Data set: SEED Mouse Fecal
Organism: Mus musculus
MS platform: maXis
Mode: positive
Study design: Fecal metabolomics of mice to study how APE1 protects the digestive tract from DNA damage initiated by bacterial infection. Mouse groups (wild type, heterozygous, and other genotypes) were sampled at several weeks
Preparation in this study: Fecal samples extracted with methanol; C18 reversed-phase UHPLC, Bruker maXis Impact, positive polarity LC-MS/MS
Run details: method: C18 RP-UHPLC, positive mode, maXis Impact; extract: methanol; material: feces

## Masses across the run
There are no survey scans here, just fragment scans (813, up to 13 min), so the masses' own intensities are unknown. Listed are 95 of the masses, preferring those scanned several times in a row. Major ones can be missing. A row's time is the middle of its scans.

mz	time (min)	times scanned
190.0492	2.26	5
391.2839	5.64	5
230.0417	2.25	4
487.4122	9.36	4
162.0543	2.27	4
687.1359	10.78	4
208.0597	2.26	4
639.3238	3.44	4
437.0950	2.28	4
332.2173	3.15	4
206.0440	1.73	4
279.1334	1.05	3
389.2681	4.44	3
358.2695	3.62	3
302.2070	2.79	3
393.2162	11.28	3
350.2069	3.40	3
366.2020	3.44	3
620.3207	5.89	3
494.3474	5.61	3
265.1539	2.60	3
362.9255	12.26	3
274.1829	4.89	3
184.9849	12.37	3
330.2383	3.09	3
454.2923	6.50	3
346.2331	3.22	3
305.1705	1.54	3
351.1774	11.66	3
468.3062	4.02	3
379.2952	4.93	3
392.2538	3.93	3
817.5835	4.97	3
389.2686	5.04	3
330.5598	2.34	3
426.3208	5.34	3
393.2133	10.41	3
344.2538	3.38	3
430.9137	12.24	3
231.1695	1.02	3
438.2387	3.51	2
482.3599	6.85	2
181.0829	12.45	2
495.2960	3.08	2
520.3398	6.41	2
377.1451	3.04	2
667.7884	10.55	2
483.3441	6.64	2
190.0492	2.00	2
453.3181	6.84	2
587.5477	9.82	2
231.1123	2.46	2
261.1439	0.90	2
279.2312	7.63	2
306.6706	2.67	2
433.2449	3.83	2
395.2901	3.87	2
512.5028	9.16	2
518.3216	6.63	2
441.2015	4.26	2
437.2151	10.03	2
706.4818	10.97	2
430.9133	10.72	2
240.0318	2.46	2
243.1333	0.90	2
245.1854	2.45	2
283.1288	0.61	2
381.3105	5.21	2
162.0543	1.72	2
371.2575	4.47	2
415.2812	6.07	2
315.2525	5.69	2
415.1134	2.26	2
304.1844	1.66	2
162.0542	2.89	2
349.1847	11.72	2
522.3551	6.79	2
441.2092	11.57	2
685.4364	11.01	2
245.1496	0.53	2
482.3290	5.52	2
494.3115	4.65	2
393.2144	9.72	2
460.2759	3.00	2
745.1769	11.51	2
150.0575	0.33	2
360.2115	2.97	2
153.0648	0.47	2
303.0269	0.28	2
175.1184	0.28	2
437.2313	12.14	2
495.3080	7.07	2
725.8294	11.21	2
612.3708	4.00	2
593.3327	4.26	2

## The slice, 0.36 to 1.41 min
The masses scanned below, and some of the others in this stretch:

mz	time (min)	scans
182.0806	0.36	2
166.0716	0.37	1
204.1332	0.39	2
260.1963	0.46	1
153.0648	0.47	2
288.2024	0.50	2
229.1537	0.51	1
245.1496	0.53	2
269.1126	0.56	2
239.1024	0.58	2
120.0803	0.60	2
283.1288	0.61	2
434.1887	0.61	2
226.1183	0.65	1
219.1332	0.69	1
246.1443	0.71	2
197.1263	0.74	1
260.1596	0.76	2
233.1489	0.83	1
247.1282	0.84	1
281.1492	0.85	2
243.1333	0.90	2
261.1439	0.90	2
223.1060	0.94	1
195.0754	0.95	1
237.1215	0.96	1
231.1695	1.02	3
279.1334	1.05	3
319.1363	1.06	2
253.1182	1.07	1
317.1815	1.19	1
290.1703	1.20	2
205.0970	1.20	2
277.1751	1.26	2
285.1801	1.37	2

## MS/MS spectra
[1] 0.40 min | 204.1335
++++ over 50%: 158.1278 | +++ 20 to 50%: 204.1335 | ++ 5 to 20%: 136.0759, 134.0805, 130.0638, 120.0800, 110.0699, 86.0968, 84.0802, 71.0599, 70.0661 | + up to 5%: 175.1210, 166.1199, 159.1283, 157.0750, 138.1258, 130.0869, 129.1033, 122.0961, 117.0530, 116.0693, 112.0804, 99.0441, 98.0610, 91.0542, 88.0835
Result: Best ion formula, uncertain: C8H18N3O3+. (p = 0.68).
Assigned peaks: 204.1335 C8H18N3O3+ precursor; 158.1278 C7H16N3O+ loss of CH2O2; 134.0805 C5H12NO3+ loss of C3H6N2; 110.0699 C5H8N3+; 99.0441 C5H7O2+; 86.0968 C5H12N+; 84.0802 C5H10N+; 71.0599 C3H7N2+

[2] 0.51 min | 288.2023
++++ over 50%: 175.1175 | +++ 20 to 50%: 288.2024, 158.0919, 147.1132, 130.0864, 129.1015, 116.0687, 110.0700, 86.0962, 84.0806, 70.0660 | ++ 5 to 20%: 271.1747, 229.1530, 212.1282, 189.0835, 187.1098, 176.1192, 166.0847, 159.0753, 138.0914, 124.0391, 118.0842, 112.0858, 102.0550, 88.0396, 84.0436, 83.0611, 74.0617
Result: Likely formula C12H25N5O3 ([M+H]+, ion C12H26N5O3+). (p = 0.96). Likely class: Carboxylic acids and derivatives.
Assigned peaks: 288.2024 C12H26N5O3+ precursor; 271.1747 C12H23N4O3+ loss of NH3; 229.1530 C11H21N2O3+ loss of CH5N3; 187.1098 C11H13N3+•; 175.1175 C6H15N4O2+; 166.0847 C9H12NO2+; 159.0753 C6H11N2O3+; 158.0919 C6H12N3O2+; 147.1132 C6H15N2O2+; 138.0914 C8H12NO+; 130.0864 C6H12NO2+; 129.1015 C6H13N2O+; 124.0391 C6H6NO2+; 112.0858 C5H10N3+; 110.0700 C5H8N3+; 102.0550 C4H8NO2+; 88.0396 C3H6NO2+; 86.0962 C5H12N+; 84.0806 C5H10N+; 84.0436 C4H6NO+
Possible structures for C12H25N5O3 [M+H]+ (probability): LR dipeptide, CC(C)CC(N)C(=O)NC(CCCN=C(N)N)C(=O)O: 0.10; isoleucylarginine, CCC(C)C(N)C(=O)NC(CCCN=C(N)N)C(=O)O: 0.06; none of these: 0.84

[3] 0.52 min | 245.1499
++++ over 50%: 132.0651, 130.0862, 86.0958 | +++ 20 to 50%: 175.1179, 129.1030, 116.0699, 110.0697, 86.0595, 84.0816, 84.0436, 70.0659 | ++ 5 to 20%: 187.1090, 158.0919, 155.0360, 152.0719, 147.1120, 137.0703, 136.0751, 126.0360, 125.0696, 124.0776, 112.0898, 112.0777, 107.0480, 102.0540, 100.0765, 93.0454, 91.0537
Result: Likely formula C11H20N2O4 ([M+H]+, ion C11H21N2O4+). This scan alone may not settle the call. (p = 0.82).
Assigned peaks: 147.1120 C6H15N2O2+ loss of C5H6O2; 136.0751 C8H10NO+; 132.0651 C5H10NO3+; 130.0862 C6H12NO2+; 125.0696 C6H9N2O+; 116.0699 C5H10NO2+; 107.0480 C7H7O+; 102.0540 C4H8NO2+; 91.0537 C7H7+; 86.0958 C5H12N+; 86.0595 C4H8NO+; 84.0436 C4H6NO+
Possible structures for C11H20N2O4 [M+H]+ (probability): CC(C)CC(N)C(=O)N1CC(O)CC1C(=O)O: 0.28; isoleucyl-hydroxyproline, CCC(C)C(N)C(=O)N1CC(O)CC1C(=O)O: 0.19; none of these: 0.53

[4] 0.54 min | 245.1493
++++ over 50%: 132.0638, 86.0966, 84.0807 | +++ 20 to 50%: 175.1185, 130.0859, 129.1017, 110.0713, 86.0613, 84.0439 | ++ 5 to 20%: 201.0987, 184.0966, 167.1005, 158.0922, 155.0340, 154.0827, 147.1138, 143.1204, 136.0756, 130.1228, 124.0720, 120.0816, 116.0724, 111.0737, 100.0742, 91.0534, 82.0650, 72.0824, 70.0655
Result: Likely formula C11H20N2O4 ([M+H]+, ion C11H21N2O4+). (p = 0.84). Likely class: Carboxylic acids and derivatives. This scan alone may not settle the call.
Assigned peaks: 184.0966 C9H14NO3+ loss of C2H7NO; 136.0756 C8H10NO+; 130.1228 C7H16NO+; 130.0859 C6H12NO2+; 129.1017 C6H13N2O+; 91.0534 C7H7+; 86.0966 C5H12N+; 84.0807 C5H10N+; 84.0439 C4H6NO+; 82.0650 C5H8N+; 70.0655 C4H8N+
Possible structures for C11H20N2O4 [M+H]+ (probability): CC(C)CC(N)C(=O)N1CC(O)CC1C(=O)O: 0.31; isoleucyl-hydroxyproline, CCC(C)C(N)C(=O)N1CC(O)CC1C(=O)O: 0.21; none of these: 0.48

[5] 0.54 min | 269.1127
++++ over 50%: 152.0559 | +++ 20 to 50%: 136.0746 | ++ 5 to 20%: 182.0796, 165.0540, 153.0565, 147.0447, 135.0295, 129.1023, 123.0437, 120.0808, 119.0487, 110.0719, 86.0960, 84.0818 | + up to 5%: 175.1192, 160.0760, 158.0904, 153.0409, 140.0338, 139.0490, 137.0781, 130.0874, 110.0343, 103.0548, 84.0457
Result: Composition C12H17N2O5+; not identified further. This scan alone may not settle the call.

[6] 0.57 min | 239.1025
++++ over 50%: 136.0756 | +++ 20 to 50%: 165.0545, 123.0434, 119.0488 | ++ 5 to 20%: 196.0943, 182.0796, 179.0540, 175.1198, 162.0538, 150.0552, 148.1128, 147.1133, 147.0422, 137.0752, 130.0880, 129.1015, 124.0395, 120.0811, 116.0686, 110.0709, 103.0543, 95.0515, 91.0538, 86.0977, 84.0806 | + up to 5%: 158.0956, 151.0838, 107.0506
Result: Tentatively Gly-Tyr, NCC(=O)NC(Cc1ccc(O)cc1)C(=O)O or a related isomer (C11H14N2O4, [M+H]+). (p = 0.65).
Assigned peaks: 182.0796 C9H12NO3+ loss of C2H3NO; 165.0545 C9H9O3+ loss of C2H6N2O; 162.0538 C9H8NO2+ loss of C2H7NO2; 150.0552 C8H8NO2+ loss of C3H7NO2; 136.0756 C8H10NO+; 124.0395 C6H6NO2+; 123.0434 C7H7O2+; 119.0488 C8H7O+; 103.0543 C8H7+; 91.0538 C7H7+; 84.0806 C5H10N+

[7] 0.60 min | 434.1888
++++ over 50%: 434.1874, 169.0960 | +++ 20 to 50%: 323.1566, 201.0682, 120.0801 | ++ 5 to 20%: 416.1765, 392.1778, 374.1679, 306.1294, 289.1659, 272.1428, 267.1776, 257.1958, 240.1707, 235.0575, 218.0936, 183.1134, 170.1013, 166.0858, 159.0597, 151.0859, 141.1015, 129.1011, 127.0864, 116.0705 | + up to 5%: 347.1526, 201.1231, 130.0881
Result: Likely formula C17H31N5O4S2 ([M+H]+, ion C17H32N5O4S2+). This scan alone may not settle the call. (p = 0.80).
Assigned peaks: 434.1874 C17H32N5O4S2+ precursor; 416.1765 C17H30N5O3S2+ loss of H2O; 392.1778 C15H30N5O3S2+ loss of C2H2O; 347.1526 C17H23N4O2S+; 323.1566 C12H27N4O2S2+; 306.1294 C12H24N3O2S2+; 289.1659 C15H21N4O2+; 257.1958 C12H25N4O2+; 240.1707 C12H22N3O2+; 201.1231 C9H17N2O3+; 169.0960 C8H13N2O2+; 166.0858 C9H12NO2+; 151.0859 C8H11N2O+; 141.1015 C7H13N2O+; 129.1011 C6H13N2O+; 127.0864 C6H11N2O+; 116.0705 C5H10NO2+

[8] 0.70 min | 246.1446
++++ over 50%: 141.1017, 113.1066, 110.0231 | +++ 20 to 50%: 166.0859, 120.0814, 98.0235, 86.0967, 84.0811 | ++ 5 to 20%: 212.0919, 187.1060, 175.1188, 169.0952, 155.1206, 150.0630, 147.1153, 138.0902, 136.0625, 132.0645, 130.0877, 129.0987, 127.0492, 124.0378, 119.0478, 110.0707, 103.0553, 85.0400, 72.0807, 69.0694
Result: Tentatively Asn-Leu, CC(C)CC(NC(=O)C(N)CC(N)=O)C(=O)O or a related isomer (C10H19N3O4, [M+H]+). (p = 0.61).
Assigned peaks: 187.1060 C8H15N2O3+ loss of C2H5NO; 166.0859 C9H12NO2+; 141.1017 C7H13N2O+; 138.0902 C8H12NO+; 132.0645 C5H10NO3+; 127.0492 C5H7N2O2+; 119.0478 C8H7O+; 113.1066 C6H13N2+; 110.0707 C5H8N3+; 110.0231 C5H4NO2+; 98.0235 C4H4NO2+; 86.0967 C5H12N+; 85.0400 C3H5N2O+; 84.0811 C5H10N+; 72.0807 C4H10N+; 69.0694 C5H9+

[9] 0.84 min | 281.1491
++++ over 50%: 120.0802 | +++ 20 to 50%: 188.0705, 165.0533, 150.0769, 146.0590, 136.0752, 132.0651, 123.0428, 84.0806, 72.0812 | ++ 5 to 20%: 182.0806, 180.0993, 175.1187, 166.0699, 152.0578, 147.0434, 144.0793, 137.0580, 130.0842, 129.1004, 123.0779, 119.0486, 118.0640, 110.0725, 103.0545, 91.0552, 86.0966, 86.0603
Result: Likely formula C14H20N2O4 ([M+H]+, ion C14H21N2O4+). (p = 0.92). Likely class: Carboxylic acids and derivatives. This scan alone may not settle the call.
Assigned peaks: 188.0705 C11H10NO2+; 182.0806 C9H12NO3+ loss of C5H9NO; 165.0533 C9H9O3+; 147.0434 C9H7O2+; 146.0590 C9H8NO+; 144.0793 C10H10N+; 136.0752 C8H10NO+; 132.0651 C5H10NO3+; 123.0428 C7H7O2+; 119.0486 C8H7O+; 118.0640 C8H8N+; 103.0545 C8H7+; 86.0966 C5H12N+; 86.0603 C4H8NO+; 84.0806 C5H10N+; 72.0812 C4H10N+

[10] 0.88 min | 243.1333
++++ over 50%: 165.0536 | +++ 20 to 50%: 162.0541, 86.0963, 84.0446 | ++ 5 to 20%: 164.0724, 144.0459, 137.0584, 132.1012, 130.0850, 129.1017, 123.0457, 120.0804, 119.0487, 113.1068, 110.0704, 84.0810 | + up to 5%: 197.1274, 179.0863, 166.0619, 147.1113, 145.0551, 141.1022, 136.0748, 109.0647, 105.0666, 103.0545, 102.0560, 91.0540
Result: Best ion formula, uncertain: C11H19N2O4+. (p = 0.74).
Assigned peaks: 165.0536 C9H9O3+; 162.0541 C9H8NO2+; 141.1022 C7H13N2O+; 137.0584 C8H9O2+; 132.1012 C6H14NO2+; 130.0850 C6H12NO2+; 129.1017 C6H13N2O+; 119.0487 C8H7O+; 113.1068 C6H13N2+; 109.0647 C7H9O+; 91.0540 C7H7+; 86.0963 C5H12N+; 84.0810 C5H10N+; 84.0446 C4H6NO+

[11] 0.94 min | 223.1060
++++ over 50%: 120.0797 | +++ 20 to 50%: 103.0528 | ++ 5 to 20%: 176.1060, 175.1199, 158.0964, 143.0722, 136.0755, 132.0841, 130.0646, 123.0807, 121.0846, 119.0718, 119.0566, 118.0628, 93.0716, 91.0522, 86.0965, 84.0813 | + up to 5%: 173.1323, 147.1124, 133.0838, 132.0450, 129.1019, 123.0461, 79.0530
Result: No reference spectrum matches. No confident formula. Small ions: 158.0964 C11H12N+, 136.0755 C8H10NO+, 130.0646 C9H8N+, 86.0965 C5H12N+.

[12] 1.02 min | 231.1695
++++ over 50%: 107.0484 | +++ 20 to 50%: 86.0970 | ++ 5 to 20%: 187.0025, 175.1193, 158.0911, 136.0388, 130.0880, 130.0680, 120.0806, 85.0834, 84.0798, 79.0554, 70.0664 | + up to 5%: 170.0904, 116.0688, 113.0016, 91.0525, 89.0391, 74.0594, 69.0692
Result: Likely formula C11H22N2O3 ([M+H]+, ion C11H23N2O3+). (p = 0.83). Likely class: Carboxylic acids and derivatives. This scan alone may not settle the call.
Assigned peaks: 107.0484 C7H7O+; 89.0391 C7H5+; 86.0970 C5H12N+; 84.0798 C5H10N+; 74.0594 C3H8NO+; 69.0692 C5H9+

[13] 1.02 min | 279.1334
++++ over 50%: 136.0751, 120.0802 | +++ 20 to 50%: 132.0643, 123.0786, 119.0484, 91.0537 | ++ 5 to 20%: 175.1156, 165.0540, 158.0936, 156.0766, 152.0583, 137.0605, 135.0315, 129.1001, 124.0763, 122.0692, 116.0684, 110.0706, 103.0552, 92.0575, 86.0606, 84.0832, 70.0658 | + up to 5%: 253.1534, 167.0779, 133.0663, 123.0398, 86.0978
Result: Tentatively tyrosyl-proline, NC(Cc1ccc(O)cc1)C(=O)N1CCCC1C(=O)O or a related isomer (C14H18N2O4, [M+H]+). (p = 0.63).
Assigned peaks: 165.0540 C9H9O3+; 136.0751 C8H10NO+; 132.0643 C5H10NO3+; 123.0398 C2H7N2O4+; 119.0484 C8H7O+; 91.0537 C7H7+; 86.0606 C4H8NO+; 70.0658 C4H8N+

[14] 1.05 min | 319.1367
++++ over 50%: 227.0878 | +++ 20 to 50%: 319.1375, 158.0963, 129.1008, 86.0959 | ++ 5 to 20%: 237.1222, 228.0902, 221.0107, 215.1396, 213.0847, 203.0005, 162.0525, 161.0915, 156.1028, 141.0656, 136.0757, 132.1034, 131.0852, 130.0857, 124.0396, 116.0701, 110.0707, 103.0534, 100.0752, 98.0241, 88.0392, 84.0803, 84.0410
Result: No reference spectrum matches. No confident formula. Small ions: 161.0915 C6H13N2O3+, 141.0656 C6H9N2O2+, 136.0757 C8H10NO+, 131.0852 C10H11+, 130.0857 C6H12NO2+, 116.0701 C5H10NO2+, 110.0707 C5H8N3+, 103.0534 C8H7+, 100.0752 C5H10NO+, 88.0392 C3H6NO2+, 86.0959 C5H12N+, 84.0803 C5H10N+. Possible markers: 136.0757 (tyrosine immonium), 86.0959 (leucine or isoleucine immonium), 84.0803 (lysine or pipecolate immonium).

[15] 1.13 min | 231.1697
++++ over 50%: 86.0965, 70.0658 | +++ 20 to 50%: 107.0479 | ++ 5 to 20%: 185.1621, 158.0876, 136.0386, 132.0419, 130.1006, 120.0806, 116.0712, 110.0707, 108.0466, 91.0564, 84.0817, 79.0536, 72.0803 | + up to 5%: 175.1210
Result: Likely formula C11H22N2O3 ([M+H]+, ion C11H23N2O3+). (p = 0.76). Likely class: Carboxylic acids and derivatives. This scan alone may not settle the call.
Assigned peaks: 107.0479 C7H7O+; 86.0965 C5H12N+; 79.0536 C6H7+; 72.0803 C4H10N+; 70.0658 C4H8N+
Possible structures for C11H22N2O3 [M+H]+ (probability): H-Ile-Val-OH, CCC(C)C(N)C(=O)NC(C(=O)O)C(C)C: 0.11; 2-[(2-amino-3-methylpentanoyl)amino]pentanoic acid, CCCC(NC(=O)C(N)C(C)CC)C(=O)O (in silico): 0.05; Leucylvaline, CC(C)CC(N)C(=O)NC(C(=O)O)C(C)C: 0.03; none of these: 0.81

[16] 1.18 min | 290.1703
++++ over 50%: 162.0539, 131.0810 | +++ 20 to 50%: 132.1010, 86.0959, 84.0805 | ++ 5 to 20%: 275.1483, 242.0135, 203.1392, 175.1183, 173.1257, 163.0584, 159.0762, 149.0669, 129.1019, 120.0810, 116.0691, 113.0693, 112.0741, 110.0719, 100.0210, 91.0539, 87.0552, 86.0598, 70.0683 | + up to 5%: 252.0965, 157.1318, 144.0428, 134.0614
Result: Likely formula C12H23N3O5 ([M+H]+, ion C12H24N3O5+). (p = 0.78).
Assigned peaks: 203.1392 C9H19N2O3+ loss of C3H5NO2; 162.0539 C9H8NO2+; 159.0762 C6H11N2O3+; 132.1010 C6H14NO2+; 131.0810 C5H11N2O2+; 129.1019 C6H13N2O+; 91.0539 C7H7+; 87.0552 C3H7N2O+; 86.0959 C5H12N+; 86.0598 C4H8NO+; 84.0805 C5H10N+
Possible structures for C12H23N3O5 [M+H]+ (probability): Ser-Ala-Ile, CCC(C)C(NC(=O)C(C)NC(=O)C(N)CO)C(=O)O: 0.06; Ser-Ala-Leu, CC(C)CC(NC(=O)C(C)NC(=O)C(N)CO)C(=O)O: 0.05; none of these: 0.89

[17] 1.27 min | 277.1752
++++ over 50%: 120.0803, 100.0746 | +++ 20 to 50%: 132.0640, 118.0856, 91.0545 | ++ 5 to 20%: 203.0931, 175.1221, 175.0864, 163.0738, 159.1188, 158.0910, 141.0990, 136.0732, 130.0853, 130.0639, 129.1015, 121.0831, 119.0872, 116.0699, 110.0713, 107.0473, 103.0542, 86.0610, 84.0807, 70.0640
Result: Likely formula C12H24N2O5 ([M+H]+, ion C12H25N2O5+). (p = 0.92). Likely class: Carboxylic acids and derivatives. This scan alone may not settle the call.
Assigned peaks: 175.1221 C11H15N2+; 175.0864 C10H11N2O+; 163.0738 C10H11O2+; 132.0640 C5H10NO3+; 130.0853 C6H12NO2+; 130.0639 C9H8N+; 129.1015 C6H13N2O+; 118.0856 C5H12NO2+; 116.0699 C5H10NO2+; 103.0542 C8H7+; 100.0746 C5H10NO+; 91.0545 C7H7+; 84.0807 C5H10N+; 70.0640 C4H8N+

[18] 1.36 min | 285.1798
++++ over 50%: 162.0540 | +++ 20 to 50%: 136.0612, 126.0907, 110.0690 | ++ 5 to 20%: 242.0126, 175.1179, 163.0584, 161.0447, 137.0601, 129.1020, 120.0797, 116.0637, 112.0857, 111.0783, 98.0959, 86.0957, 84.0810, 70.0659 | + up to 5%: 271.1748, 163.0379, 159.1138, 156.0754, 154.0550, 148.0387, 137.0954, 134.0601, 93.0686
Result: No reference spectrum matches. No confident formula. Small ions: 136.0612 C5H6N5+, 129.1020 C6H13N2O+, 126.0907 C7H12NO+, 98.0959 C6H12N+, 86.0957 C5H12N+, 84.0810 C5H10N+. Possible markers: 136.0612 (protonated adenine).

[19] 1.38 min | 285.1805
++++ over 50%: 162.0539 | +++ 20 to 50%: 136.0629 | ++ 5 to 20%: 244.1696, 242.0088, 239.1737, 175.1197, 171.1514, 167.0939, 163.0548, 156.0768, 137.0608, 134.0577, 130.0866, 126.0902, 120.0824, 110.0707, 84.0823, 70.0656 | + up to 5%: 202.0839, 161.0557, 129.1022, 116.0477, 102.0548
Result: Best ion formula, uncertain: C14H25N2O4+. Another ion of the same compound would help confirm this. Some main peaks are unassigned, so the spectrum may be mixed.

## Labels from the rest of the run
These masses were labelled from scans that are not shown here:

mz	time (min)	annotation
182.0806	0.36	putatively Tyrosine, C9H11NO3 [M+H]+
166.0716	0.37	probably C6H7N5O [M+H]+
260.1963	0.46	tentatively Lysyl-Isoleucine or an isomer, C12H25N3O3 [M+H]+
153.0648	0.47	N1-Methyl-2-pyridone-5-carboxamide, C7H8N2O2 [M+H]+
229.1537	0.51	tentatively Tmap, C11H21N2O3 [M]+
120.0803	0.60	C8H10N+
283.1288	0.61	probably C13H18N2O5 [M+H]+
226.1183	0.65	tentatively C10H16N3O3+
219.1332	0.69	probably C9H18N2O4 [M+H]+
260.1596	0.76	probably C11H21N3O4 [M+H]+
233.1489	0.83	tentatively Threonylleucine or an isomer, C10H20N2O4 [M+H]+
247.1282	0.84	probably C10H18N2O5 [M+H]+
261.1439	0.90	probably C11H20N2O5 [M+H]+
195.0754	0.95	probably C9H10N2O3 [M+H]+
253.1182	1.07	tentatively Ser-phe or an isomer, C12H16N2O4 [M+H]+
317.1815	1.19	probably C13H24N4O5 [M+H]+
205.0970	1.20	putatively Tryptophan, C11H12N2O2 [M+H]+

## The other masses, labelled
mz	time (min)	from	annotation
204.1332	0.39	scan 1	tentatively C8H18N3O3+
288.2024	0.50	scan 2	probably C12H25N5O3 [M+H]+
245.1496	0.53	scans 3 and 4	probably C11H20N2O4 [M+H]+
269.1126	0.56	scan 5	probably C12H17N2O5+
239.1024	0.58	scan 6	tentatively Gly-Tyr or an isomer, C11H14N2O4 [M+H]+
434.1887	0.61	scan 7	probably C17H31N5O4S2 [M+H]+
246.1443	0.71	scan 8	tentatively Asn-Leu or an isomer, C10H19N3O4 [M+H]+
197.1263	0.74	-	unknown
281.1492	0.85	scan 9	probably C14H20N2O4 [M+H]+
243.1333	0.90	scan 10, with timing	probably [M+H-H2O]+ of the molecule that gives 261.1439 (C11H20N2O5)
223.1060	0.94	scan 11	unknown
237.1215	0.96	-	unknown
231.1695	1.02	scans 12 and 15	probably C11H22N2O3 [M+H]+
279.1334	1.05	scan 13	tentatively tyrosyl-proline or an isomer, C14H18N2O4 [M+H]+
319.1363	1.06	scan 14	unknown
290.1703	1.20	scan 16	probably C12H23N3O5 [M+H]+
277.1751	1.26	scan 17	probably C12H24N2O5 [M+H]+
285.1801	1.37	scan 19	tentatively C14H25N2O4+ (the spectrum may be mixed)

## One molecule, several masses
- At 0.90 min, 2 masses probably come from one molecule, C11H20N2O5: 261.1439 [M+H]+ and 243.1333 [M+H-H2O]+.